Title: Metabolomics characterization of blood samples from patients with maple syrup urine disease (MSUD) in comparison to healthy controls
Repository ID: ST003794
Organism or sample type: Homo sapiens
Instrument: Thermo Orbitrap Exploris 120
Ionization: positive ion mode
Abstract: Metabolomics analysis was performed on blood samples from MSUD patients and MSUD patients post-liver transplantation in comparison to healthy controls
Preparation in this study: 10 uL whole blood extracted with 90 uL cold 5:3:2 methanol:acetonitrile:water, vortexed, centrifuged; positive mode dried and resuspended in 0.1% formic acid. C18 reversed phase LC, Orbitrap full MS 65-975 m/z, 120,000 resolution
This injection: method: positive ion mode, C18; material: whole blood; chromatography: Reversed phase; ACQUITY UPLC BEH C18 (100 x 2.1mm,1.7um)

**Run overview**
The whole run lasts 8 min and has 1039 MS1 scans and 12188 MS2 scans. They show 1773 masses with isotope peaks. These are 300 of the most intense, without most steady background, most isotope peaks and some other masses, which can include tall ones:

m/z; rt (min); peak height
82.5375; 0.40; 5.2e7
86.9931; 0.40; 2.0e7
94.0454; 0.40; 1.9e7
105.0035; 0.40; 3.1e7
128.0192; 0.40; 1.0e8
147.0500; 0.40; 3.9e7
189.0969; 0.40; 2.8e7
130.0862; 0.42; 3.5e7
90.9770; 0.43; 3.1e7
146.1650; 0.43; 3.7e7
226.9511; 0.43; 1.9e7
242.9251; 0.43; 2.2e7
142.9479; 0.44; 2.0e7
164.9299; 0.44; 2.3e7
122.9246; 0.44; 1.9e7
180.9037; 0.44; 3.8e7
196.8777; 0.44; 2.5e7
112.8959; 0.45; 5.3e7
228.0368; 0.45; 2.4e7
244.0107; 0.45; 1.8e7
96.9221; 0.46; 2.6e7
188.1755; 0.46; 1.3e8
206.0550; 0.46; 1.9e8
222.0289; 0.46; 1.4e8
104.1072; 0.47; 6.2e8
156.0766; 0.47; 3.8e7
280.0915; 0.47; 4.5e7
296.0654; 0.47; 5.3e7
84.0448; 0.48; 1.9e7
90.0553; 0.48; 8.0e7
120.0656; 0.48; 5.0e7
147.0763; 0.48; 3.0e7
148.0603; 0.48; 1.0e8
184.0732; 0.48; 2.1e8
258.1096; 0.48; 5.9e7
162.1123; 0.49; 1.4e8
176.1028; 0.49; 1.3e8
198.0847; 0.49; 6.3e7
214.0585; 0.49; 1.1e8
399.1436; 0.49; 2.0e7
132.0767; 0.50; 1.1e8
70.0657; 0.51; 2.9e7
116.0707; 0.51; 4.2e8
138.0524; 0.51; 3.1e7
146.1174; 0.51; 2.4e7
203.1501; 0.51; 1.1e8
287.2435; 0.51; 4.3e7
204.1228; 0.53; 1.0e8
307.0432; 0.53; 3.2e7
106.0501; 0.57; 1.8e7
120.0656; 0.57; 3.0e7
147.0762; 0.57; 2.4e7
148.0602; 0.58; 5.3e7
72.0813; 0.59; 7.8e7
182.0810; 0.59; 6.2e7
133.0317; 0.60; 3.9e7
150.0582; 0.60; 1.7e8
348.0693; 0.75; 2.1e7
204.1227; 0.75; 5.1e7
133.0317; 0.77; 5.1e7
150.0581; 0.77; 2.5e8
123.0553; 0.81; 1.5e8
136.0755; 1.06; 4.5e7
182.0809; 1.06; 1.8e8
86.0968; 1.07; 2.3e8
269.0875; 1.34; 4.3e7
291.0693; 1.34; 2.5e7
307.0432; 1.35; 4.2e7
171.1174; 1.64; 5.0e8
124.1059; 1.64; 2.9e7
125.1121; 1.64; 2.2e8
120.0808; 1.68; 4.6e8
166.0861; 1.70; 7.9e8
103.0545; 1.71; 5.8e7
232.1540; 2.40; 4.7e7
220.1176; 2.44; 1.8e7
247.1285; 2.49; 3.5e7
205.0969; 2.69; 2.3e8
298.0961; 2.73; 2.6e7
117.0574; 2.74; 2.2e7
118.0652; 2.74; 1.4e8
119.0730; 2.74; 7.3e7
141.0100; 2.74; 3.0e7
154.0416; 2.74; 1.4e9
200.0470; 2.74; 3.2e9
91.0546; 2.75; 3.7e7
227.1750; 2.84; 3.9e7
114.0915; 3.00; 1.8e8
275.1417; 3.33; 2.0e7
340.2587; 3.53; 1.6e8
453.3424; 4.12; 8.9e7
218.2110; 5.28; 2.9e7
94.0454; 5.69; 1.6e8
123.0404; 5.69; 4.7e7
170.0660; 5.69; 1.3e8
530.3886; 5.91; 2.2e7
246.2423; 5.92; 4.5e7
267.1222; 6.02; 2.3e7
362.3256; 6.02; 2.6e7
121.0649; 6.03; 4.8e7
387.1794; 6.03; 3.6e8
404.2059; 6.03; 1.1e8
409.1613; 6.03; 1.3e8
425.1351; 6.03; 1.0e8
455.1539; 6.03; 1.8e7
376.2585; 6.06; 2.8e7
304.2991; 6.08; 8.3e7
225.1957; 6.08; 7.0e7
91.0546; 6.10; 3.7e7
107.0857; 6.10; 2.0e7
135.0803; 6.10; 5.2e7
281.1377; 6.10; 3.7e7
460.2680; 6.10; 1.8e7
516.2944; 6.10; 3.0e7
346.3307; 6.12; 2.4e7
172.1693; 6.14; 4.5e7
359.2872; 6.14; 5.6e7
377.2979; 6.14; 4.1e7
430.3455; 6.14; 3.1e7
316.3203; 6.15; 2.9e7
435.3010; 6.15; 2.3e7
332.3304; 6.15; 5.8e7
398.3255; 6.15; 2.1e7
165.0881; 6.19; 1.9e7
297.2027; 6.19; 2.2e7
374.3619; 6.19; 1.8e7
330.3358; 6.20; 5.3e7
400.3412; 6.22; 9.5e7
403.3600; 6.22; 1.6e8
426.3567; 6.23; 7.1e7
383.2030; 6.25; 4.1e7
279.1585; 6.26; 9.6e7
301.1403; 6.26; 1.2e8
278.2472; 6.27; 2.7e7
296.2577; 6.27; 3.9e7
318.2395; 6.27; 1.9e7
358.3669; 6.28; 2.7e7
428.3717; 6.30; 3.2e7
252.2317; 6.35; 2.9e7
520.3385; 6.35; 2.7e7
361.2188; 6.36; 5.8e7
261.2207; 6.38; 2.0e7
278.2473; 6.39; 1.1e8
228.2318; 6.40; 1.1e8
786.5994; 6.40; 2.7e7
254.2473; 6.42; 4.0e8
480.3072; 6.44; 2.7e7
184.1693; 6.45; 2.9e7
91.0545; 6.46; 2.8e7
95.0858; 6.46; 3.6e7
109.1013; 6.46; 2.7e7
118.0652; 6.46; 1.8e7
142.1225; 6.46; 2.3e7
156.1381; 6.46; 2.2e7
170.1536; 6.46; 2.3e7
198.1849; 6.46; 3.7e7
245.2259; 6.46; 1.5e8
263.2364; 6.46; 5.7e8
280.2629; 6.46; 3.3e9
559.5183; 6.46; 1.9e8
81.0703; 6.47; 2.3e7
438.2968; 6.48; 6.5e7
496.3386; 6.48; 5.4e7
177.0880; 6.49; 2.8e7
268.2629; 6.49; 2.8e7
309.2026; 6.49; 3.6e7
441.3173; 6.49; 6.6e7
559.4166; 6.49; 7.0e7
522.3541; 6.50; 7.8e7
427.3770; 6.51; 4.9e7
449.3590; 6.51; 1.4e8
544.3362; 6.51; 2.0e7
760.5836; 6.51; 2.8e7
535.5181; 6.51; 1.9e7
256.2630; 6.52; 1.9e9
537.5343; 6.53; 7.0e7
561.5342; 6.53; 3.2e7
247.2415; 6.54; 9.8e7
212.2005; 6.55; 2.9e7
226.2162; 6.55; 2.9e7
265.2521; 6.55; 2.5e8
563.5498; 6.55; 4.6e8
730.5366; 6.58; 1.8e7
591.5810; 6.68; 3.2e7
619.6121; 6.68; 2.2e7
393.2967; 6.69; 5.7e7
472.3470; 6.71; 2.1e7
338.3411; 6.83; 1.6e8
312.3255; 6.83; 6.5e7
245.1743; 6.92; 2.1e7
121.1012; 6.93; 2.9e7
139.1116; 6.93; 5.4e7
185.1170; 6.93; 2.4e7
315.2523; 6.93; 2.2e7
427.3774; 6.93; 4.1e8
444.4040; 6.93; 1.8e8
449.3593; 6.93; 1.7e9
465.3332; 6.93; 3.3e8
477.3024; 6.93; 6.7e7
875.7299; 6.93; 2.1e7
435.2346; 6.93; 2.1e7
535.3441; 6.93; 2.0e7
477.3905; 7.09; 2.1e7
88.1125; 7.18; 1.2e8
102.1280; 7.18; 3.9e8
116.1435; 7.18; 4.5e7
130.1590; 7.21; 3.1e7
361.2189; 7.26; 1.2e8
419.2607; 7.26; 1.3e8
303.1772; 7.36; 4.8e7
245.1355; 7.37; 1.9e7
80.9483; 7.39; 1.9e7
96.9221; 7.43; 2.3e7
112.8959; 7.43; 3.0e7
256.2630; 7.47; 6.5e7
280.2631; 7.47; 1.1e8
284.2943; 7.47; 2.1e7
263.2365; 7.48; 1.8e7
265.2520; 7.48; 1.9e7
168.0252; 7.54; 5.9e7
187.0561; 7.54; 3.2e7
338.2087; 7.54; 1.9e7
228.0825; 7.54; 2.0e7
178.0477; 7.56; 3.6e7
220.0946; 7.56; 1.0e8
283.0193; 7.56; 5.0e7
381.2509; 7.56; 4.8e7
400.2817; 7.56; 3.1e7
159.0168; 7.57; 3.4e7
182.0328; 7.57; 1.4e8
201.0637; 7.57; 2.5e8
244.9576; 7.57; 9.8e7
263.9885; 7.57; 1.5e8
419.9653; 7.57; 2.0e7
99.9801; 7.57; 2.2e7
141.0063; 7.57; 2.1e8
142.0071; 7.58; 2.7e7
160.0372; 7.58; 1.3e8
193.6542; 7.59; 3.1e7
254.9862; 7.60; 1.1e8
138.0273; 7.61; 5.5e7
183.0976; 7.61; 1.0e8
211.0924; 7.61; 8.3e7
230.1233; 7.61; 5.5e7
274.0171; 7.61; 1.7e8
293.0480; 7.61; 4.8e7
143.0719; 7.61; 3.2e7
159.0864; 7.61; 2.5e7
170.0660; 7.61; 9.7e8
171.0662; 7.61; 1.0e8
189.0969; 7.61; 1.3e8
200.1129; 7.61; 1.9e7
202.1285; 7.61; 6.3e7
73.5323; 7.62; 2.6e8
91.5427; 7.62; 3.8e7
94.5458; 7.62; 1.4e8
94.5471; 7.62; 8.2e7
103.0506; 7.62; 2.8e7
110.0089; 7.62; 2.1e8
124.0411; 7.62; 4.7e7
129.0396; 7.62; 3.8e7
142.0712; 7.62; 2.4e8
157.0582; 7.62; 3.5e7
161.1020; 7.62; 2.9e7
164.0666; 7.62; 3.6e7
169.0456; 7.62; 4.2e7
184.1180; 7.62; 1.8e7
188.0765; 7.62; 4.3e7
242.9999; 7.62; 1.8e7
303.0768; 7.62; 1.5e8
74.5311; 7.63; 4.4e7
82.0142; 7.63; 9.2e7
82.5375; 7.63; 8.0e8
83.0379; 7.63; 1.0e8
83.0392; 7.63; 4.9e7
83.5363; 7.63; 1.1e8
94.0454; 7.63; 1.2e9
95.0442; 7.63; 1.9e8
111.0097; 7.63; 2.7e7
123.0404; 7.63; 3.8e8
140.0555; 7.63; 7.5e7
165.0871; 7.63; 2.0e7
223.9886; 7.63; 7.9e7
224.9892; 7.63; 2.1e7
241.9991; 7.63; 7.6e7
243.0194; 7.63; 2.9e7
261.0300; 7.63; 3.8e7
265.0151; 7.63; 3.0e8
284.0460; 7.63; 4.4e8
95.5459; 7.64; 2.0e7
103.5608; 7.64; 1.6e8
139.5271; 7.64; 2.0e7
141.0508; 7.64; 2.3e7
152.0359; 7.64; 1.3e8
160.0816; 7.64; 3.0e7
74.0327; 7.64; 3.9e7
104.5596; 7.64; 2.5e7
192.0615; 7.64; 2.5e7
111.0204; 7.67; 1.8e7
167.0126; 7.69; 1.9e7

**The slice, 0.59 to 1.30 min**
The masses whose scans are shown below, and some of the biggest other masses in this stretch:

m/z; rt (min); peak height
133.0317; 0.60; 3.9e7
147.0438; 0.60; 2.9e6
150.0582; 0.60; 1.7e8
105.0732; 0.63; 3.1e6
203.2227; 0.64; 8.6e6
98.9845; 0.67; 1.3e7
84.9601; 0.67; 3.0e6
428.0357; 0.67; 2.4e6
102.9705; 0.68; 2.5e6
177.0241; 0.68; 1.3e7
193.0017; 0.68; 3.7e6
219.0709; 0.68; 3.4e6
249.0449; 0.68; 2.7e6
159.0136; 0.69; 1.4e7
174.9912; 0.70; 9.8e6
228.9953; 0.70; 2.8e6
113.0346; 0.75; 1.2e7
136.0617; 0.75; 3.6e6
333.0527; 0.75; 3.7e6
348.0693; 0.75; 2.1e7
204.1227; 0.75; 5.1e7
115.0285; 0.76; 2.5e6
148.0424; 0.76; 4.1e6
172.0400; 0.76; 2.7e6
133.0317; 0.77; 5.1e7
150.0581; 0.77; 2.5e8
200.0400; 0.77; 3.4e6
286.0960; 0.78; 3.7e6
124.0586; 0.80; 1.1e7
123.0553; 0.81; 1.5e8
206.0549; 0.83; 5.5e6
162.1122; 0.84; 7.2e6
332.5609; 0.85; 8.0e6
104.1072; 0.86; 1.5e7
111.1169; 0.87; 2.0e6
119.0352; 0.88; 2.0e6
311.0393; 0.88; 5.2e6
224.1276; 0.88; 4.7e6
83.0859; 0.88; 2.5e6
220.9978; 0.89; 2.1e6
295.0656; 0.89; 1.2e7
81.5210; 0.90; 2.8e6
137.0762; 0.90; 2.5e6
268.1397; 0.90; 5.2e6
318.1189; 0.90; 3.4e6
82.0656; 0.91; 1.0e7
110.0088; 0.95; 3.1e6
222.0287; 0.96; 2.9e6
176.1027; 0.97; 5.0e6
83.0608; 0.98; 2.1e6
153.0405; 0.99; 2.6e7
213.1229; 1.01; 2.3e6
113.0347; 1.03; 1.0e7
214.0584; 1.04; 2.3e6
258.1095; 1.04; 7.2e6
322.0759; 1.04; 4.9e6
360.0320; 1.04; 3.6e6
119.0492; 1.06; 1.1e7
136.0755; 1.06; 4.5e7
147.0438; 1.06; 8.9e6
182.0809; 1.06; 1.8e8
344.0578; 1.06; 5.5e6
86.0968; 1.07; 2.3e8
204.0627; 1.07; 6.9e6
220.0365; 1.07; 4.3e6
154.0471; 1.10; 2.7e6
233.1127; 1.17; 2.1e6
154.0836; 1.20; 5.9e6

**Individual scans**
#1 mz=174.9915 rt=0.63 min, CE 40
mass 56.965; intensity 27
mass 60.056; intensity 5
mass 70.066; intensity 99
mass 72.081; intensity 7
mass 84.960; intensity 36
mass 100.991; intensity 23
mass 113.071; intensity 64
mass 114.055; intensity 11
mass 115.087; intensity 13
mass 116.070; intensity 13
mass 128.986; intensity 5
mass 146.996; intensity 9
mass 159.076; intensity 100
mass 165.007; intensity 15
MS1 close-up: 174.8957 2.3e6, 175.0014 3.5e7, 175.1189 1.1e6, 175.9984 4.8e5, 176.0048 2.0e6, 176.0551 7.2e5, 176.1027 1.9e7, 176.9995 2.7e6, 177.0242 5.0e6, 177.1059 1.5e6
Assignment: No annotation. The spectrum may be mixed.

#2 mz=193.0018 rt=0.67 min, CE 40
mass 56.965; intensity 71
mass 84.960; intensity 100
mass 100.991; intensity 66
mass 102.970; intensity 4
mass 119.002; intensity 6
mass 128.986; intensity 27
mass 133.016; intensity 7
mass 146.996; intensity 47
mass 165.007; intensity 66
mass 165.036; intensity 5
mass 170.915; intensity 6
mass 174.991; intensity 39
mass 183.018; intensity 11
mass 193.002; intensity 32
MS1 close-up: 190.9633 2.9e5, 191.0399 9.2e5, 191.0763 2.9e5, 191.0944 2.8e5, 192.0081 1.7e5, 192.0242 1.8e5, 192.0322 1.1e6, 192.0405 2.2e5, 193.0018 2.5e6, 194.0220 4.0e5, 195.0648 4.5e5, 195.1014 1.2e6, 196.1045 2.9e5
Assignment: Probably not a sample metabolite as such: calcium adduct ion, CaC4H9O6+.

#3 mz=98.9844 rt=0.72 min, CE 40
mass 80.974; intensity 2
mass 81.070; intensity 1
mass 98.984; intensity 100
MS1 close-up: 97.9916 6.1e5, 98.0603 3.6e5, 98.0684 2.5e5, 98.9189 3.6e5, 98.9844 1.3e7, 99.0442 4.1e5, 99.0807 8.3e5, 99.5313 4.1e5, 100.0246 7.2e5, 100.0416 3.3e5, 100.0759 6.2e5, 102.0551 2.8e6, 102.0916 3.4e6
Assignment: The ion is H4O4P+. Possibly formed in the source.

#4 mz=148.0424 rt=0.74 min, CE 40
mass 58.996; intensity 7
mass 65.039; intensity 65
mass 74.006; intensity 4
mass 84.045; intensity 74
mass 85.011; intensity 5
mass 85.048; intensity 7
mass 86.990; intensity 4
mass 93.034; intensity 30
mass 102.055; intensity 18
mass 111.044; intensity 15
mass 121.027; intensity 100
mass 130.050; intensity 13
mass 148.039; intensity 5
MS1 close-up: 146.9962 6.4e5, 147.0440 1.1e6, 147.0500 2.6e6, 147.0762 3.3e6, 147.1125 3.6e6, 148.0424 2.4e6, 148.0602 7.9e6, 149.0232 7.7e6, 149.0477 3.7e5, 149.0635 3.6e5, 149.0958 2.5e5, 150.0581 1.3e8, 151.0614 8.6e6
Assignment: Fragment formulas: 102.055 C4H8NO2+, 84.045 C4H6NO+, 65.039 C5H5+. Ion formula probably C5H10NO2S+. The spectrum may be mixed.
Structure candidates for C5H9NO2S [M+H]+, most likely first: thiomorpholine-3-carboxylic acid, O=C(O)C1CSCCN1, p=6% | 2-methyl-1,3-thiazolidine-4-carboxylic acid, CC1NC(C(=O)O)CS1, p=5% | none of these, p=89%

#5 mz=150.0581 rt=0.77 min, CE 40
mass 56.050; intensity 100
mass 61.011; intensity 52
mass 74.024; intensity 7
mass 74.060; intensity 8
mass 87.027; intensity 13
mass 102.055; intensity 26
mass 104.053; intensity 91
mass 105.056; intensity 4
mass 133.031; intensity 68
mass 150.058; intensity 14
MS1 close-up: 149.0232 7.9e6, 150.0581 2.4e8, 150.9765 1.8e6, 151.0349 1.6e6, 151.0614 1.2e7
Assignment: Assigned ions: 133.031 C5H9O2S+, 104.053 C4H10NS+, 102.055 C4H8NO2+, 87.027 C4H7S+, 61.011 C2H5S+, 56.050 C3H6N+. C5H11NO2S, seen as [M+H]+. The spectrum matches Methionine, CSCCC(N)C(=O)O (MSI level 2). Compound class: Carboxylic acids and derivatives.

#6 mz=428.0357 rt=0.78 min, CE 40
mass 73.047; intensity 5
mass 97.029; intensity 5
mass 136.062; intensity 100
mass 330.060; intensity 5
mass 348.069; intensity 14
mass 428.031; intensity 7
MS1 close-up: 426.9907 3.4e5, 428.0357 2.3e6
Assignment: C10H15N5O10P2, seen as [M+H]+. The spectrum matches Adenosine 5'-diphosphate, Nc1ncnc2c1ncn2C1OC(COP(=O)(O)OP(=O)(O)O)C(O)C1O (MSI level 2). The spectrum does not separate it from Adenosine 3',5'-diphosphate (Nc1ncnc2c1ncn2C1OC(COP(=O)(O)O)C(OP(=O)(O)O)C1O). (Purine nucleotides)

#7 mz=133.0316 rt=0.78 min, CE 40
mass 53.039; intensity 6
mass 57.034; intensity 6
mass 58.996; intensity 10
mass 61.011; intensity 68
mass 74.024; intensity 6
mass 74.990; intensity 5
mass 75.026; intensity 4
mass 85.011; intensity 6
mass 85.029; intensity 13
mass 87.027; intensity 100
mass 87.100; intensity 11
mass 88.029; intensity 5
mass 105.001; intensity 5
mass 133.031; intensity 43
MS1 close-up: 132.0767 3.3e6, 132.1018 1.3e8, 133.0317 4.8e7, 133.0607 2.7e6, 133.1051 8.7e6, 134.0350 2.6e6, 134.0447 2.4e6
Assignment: Appears at about the same time as scan 5, and the two masses fit one molecule, C5H11NO2S, as [M+H]+ there and [M+H-NH3]+ here. So this ion is probably C5H9O2S+.

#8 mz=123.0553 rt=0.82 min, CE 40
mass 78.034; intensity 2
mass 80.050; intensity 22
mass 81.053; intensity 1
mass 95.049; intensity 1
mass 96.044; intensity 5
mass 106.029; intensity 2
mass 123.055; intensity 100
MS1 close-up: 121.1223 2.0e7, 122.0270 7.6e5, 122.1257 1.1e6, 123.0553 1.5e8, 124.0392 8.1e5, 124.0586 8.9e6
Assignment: Neutral losses: H3N (ammonia) to 106.029, CHN (hydrogen cyanide) to 96.044, CHNO (isocyanic acid) to 80.050. [M+H]+, C6H6N2O, NC(=O)c1cccnc1, Nicotinamide [level 2]. Belongs to Pyridines and derivatives.

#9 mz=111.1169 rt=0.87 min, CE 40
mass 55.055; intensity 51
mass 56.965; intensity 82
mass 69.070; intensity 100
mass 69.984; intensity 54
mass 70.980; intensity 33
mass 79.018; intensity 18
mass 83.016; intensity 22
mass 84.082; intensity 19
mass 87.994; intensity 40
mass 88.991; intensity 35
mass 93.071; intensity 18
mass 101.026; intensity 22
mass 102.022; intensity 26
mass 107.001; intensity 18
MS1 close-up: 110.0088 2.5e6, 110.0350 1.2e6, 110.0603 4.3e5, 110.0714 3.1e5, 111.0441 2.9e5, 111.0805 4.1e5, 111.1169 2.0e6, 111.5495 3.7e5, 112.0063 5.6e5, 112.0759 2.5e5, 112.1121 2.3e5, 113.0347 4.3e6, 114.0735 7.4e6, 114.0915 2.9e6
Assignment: Mass differences fit C3H6 to 69.070, C4H8 to 55.055. By mass alone: 69.070 C5H9+.

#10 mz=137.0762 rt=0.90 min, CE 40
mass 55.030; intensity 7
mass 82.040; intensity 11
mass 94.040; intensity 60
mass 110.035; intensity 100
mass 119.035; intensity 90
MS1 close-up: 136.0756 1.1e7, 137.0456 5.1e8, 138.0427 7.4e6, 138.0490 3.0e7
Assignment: Unknown. The spectrum may be mixed.

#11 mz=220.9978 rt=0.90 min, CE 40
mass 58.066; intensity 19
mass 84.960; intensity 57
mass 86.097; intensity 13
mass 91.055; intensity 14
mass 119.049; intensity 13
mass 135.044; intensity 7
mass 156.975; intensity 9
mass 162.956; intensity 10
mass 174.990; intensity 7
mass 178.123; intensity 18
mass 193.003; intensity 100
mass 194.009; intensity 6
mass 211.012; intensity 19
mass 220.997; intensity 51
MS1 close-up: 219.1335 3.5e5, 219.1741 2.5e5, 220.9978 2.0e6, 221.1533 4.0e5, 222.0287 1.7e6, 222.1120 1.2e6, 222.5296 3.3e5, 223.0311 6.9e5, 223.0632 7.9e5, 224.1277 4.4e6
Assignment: Mass differences fit CO to 193.003.

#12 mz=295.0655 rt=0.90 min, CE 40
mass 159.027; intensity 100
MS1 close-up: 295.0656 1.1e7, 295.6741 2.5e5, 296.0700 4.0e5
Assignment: Ion formula probably C10H8N8NaO2+.

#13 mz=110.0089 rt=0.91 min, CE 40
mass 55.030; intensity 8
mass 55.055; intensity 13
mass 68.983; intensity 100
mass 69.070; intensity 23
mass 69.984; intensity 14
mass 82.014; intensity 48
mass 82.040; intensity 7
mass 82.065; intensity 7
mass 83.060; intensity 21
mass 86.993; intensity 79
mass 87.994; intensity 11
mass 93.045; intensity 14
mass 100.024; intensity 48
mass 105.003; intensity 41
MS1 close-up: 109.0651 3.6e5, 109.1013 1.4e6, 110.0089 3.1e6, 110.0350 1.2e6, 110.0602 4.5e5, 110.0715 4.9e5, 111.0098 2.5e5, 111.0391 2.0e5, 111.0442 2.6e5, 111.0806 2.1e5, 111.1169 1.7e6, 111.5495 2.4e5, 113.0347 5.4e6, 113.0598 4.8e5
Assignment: Probably not a sample metabolite as such: magnesium adduct ion, MgC3H4NO2+.

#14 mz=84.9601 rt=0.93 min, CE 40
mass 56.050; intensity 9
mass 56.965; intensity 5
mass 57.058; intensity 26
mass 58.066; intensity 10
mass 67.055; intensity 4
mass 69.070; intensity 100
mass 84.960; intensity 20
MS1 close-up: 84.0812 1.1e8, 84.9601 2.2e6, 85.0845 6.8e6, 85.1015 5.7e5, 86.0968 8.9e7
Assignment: Unassigned. The spectrum may be mixed.

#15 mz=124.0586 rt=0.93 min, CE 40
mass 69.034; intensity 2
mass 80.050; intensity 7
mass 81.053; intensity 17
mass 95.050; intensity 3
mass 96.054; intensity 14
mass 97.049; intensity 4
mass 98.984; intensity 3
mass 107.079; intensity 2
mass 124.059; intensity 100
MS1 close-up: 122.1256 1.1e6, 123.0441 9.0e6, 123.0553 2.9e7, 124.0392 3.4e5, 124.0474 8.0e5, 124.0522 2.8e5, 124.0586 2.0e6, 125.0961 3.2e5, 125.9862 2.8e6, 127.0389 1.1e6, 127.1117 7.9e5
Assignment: Ion formula probably C6H7N2O+. The selected precursor is its M+1 isotope peak.

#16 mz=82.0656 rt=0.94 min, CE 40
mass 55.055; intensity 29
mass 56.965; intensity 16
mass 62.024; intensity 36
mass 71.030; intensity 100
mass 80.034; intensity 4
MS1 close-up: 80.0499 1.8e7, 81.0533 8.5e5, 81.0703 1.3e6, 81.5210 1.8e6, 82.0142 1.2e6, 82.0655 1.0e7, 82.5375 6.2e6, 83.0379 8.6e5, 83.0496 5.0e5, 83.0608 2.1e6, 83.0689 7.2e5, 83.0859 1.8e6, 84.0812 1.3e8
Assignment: Mass differences fit HCN to 55.055. By mass alone: 55.055 C4H7+.

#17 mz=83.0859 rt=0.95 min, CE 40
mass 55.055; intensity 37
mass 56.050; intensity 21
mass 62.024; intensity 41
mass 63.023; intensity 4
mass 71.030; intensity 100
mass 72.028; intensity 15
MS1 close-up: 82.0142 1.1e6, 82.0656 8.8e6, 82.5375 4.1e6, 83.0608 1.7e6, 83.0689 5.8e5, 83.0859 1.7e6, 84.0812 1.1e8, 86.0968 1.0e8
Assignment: Mass differences fit C2H4 to 55.055. By mass alone: 55.055 C4H7+. The spectrum may be mixed.

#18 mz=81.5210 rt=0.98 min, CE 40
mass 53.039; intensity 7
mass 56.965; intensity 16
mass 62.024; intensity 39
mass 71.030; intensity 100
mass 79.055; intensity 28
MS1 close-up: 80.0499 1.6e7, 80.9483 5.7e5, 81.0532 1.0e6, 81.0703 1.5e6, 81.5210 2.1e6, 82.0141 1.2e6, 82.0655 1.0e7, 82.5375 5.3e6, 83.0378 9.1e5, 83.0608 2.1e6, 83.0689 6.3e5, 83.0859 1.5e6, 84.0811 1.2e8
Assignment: Unknown. The spectrum may be mixed.

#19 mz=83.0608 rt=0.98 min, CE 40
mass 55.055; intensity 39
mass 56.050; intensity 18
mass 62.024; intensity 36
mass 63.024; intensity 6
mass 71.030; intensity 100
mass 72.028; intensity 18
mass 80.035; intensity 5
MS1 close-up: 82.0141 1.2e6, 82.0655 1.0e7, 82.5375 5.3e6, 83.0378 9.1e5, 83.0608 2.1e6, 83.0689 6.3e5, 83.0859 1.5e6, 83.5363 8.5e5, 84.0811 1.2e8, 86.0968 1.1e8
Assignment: By mass alone: 56.050 C3H6N+, 55.055 C4H7+. The spectrum may be mixed.

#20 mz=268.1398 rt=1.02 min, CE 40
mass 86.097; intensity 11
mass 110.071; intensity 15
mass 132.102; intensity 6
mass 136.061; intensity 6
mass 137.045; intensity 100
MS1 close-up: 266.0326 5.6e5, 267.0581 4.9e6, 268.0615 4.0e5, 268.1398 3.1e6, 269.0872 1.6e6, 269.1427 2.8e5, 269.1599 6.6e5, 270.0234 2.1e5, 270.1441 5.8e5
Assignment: Likely formula C11H17N5O3 ([M+H]+, ion C11H18N5O3+). Likely class: Carboxylic acids and derivatives. A better scan would help confirm this.

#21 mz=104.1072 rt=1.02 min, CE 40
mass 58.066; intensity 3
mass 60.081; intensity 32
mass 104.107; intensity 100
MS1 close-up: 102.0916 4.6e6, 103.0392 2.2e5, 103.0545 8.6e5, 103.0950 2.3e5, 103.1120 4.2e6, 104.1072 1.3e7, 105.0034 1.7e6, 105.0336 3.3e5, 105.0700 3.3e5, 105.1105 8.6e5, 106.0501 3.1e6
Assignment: Peaks explained: 60.081 C3H10N+, 58.066 C3H8N+. The ion is C5H14NO+. Likely class: Organonitrogen compounds. Possibly formed in the source.

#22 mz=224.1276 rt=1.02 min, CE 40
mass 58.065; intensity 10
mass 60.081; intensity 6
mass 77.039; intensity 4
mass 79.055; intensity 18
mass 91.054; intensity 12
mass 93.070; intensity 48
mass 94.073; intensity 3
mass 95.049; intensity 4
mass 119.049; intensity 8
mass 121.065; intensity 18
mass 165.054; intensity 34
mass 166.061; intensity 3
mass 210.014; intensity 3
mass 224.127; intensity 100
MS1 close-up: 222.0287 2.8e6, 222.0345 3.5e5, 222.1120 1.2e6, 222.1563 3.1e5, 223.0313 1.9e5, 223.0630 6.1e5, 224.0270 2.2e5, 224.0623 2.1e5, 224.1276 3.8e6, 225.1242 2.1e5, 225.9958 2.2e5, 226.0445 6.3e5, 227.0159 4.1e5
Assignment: Assigned product ions: 165.054 C9H9O3+, 121.065 C8H9O+, 93.070 C7H9+, 91.054 C7H7+, 79.055 C6H7+, 58.065 C3H8N+. The ion is C12H18NO3+.
Structure candidates for C12H18NO3 [M]+, most likely first: tyrosine betaine, C[N+](C)(C)C(Cc1ccc(O)cc1)C(=O)O, p=10% | C[N+](C)(C)CC(OC(=O)O)c1ccccc1 (in silico), p=5% | none of these, p=85%

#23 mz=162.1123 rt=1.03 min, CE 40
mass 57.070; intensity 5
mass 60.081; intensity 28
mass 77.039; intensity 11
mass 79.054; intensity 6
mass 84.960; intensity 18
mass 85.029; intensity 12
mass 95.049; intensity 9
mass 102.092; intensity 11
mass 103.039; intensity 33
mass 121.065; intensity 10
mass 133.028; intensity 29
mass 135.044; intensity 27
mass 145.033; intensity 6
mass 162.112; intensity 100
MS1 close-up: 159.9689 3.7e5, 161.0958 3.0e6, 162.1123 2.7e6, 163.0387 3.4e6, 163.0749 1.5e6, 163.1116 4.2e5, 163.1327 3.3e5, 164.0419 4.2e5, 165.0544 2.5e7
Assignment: Fragment formulas: 103.039 C4H7O3+, 102.092 C5H12NO+, 85.029 C4H5O2+, 60.081 C3H10N+. The ion is C7H16NO3+. Likely class: Organonitrogen compounds.

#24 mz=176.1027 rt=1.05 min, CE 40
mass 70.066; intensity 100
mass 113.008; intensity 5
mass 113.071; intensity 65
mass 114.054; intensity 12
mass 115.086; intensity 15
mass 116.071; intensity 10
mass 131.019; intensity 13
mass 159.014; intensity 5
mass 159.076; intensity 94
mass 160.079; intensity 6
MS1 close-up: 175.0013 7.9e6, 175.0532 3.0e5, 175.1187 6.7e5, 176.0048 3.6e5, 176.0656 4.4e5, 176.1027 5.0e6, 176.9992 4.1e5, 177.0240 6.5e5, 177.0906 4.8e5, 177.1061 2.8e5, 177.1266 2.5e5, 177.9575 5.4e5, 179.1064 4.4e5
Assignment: Fragments: 159.076 C6H11N2O3+, 113.071 C5H9N2O+, 70.066 C4H8N+. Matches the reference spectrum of Citrulline. Formula C6H13N3O3, ion [M+H]+, structure NC(=O)NCCCC(N)C(=O)O. Compound class: Organic acids and derivatives > Carboxylic acids and derivatives.

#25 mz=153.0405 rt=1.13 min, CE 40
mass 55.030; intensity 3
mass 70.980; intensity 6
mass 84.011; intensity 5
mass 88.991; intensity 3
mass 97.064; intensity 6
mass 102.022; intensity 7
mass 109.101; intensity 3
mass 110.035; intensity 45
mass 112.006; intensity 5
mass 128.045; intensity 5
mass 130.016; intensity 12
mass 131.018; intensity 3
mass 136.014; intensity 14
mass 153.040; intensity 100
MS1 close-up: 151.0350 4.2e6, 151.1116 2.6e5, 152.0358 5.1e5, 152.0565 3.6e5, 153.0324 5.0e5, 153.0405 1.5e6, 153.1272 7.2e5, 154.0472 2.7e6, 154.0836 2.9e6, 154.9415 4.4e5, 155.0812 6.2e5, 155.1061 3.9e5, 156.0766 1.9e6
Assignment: Fragment formulas: 110.035 C4H4N3O+, 55.030 C2H3N2+. Likely formula C5H4N4O2 ([M+H]+, ion C5H5N4O2+).
Structure candidates for C5H4N4O2 [M+H]+, most likely first: Oxypurinol, O=c1nc2[nH][nH]cc-2c(=O)[nH]1, p=23% | 7-hydroxy-1H-pyrazolo[5,4-d]pyrimidin-4-one, O=c1ncn(O)c2[nH]ncc12, p=5% | none of these, p=72%

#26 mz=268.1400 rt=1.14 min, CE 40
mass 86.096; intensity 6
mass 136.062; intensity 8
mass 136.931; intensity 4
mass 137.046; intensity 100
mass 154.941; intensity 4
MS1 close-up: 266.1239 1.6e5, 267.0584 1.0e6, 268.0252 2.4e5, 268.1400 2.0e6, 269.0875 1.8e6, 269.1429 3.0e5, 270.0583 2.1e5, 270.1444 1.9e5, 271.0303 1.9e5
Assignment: Assigned product ions: 137.046 C5H5N4O+, 136.062 C5H6N5+, 86.096 C5H12N+. Likely formula C11H17N5O3 ([M+H]+, ion C11H18N5O3+). Likely class: Carboxylic acids and derivatives.

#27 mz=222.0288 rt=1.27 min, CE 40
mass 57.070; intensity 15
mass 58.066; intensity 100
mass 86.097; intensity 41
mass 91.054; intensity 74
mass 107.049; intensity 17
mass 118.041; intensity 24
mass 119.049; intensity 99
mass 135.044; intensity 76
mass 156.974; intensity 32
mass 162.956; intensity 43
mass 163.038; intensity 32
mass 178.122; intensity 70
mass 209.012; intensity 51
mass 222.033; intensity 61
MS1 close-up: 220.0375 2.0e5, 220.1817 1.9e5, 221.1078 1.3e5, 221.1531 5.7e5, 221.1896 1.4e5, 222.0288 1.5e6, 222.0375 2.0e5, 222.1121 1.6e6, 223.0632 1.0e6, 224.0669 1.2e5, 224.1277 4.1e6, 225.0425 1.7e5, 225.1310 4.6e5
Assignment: The ion is C5H14KNO4P+. This ion alone may not settle the call.

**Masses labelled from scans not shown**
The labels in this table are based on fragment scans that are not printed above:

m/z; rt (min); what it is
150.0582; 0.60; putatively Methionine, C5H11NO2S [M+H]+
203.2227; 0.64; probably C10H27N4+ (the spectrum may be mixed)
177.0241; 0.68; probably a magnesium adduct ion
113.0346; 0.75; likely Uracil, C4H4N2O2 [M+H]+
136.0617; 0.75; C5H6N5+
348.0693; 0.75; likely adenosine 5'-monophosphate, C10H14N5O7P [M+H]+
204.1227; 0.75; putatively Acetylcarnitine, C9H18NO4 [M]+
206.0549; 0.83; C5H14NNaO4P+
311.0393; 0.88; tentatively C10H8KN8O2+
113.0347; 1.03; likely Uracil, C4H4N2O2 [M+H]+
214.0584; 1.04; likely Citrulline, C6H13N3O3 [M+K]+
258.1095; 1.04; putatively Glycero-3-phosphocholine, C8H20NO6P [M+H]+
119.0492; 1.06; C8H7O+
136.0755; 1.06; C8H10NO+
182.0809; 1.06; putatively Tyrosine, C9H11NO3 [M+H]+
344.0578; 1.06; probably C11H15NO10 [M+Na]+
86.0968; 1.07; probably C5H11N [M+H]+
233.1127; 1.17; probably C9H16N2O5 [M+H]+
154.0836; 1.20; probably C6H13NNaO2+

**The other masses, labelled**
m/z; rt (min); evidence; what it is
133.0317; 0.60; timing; probably [M+H-NH3]+ of the molecule that gives 150.0582 (putatively Methionine)
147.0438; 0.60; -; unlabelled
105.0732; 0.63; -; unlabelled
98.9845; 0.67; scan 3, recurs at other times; probably H4O4P+ (perhaps background, or a peak's tail)
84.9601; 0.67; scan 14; unlabelled
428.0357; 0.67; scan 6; putatively Adenosine 5'-diphosphate or an isomer, C10H15N5O10P2 [M+H]+
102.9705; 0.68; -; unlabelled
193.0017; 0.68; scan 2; probably a calcium adduct ion
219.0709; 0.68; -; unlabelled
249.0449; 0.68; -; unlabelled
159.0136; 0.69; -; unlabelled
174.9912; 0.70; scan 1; unlabelled
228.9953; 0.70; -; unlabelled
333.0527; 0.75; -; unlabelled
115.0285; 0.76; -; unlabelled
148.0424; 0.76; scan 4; tentatively C5H10NO2S+ (the spectrum may be mixed)
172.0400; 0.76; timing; probably [M+Na]+ of the molecule that gives 150.0581 (putatively Methionine)
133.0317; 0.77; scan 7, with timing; probably [M+H-NH3]+ of the molecule that gives 150.0581 (putatively Methionine)
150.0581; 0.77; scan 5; putatively Methionine, C5H11NO2S [M+H]+
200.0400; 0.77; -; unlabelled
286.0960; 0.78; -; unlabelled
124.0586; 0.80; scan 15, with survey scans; probably an isotope peak of 123.0553
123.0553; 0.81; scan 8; putatively Nicotinamide, C6H6N2O [M+H]+
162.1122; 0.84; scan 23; C7H16NO3+
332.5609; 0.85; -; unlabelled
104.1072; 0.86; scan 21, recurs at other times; C5H14NO+ (perhaps background, or a peak's tail)
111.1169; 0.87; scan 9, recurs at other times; unlabelled (perhaps background, or a peak's tail)
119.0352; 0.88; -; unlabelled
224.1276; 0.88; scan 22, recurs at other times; C12H18NO3+ (perhaps background, or a peak's tail)
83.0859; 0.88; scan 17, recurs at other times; unlabelled (perhaps background, or a peak's tail)
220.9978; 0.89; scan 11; unlabelled
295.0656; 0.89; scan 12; tentatively C10H8N8NaO2+
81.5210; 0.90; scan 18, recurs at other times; unlabelled (perhaps background, or a peak's tail)
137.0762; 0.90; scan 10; unlabelled
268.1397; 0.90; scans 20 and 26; probably C11H17N5O3 [M+H]+
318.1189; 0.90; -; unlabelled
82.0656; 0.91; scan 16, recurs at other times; unlabelled (perhaps background, or a peak's tail)
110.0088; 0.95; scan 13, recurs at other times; probably a magnesium adduct ion (perhaps background, or a peak's tail)
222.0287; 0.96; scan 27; probably C5H14KNO4P+
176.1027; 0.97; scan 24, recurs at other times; putatively Citrulline, C6H13N3O3 [M+H]+ (perhaps background, or a peak's tail)
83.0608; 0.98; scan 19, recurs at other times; unlabelled (perhaps background, or a peak's tail)
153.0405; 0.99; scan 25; probably C5H4N4O2 [M+H]+
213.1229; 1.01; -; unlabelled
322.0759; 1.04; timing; probably [M+H]+ of the molecule that gives 344.0578 (C11H15NO10)
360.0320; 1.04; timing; probably [M+K]+ of the molecule that gives 344.0578 (C11H15NO10)
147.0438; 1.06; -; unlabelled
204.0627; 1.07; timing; probably [M+Na]+ of the molecule that gives 182.0809 (putatively Tyrosine)
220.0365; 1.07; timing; probably [M+K]+ of the molecule that gives 182.0809 (putatively Tyrosine)
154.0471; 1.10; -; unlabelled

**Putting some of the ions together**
- At 0.60 min, 2 masses probably come from one molecule, putatively Methionine (C5H11NO2S): 150.0582 [M+H]+ and 133.0317 [M+H-NH3]+.
- At 0.77 min, 3 masses probably come from one molecule, putatively Methionine (C5H11NO2S): 150.0581 [M+H]+, 172.0400 [M+Na]+ and 133.0317 [M+H-NH3]+.
- At 1.06 min, 3 masses probably come from one molecule, putatively Tyrosine (C9H11NO3): 182.0809 [M+H]+, 204.0627 [M+Na]+ and 220.0365 [M+K]+.
- At 1.06 min, 3 masses probably come from one molecule, C11H15NO10: 344.0578 [M+Na]+, 322.0759 [M+H]+ and 360.0320 [M+K]+.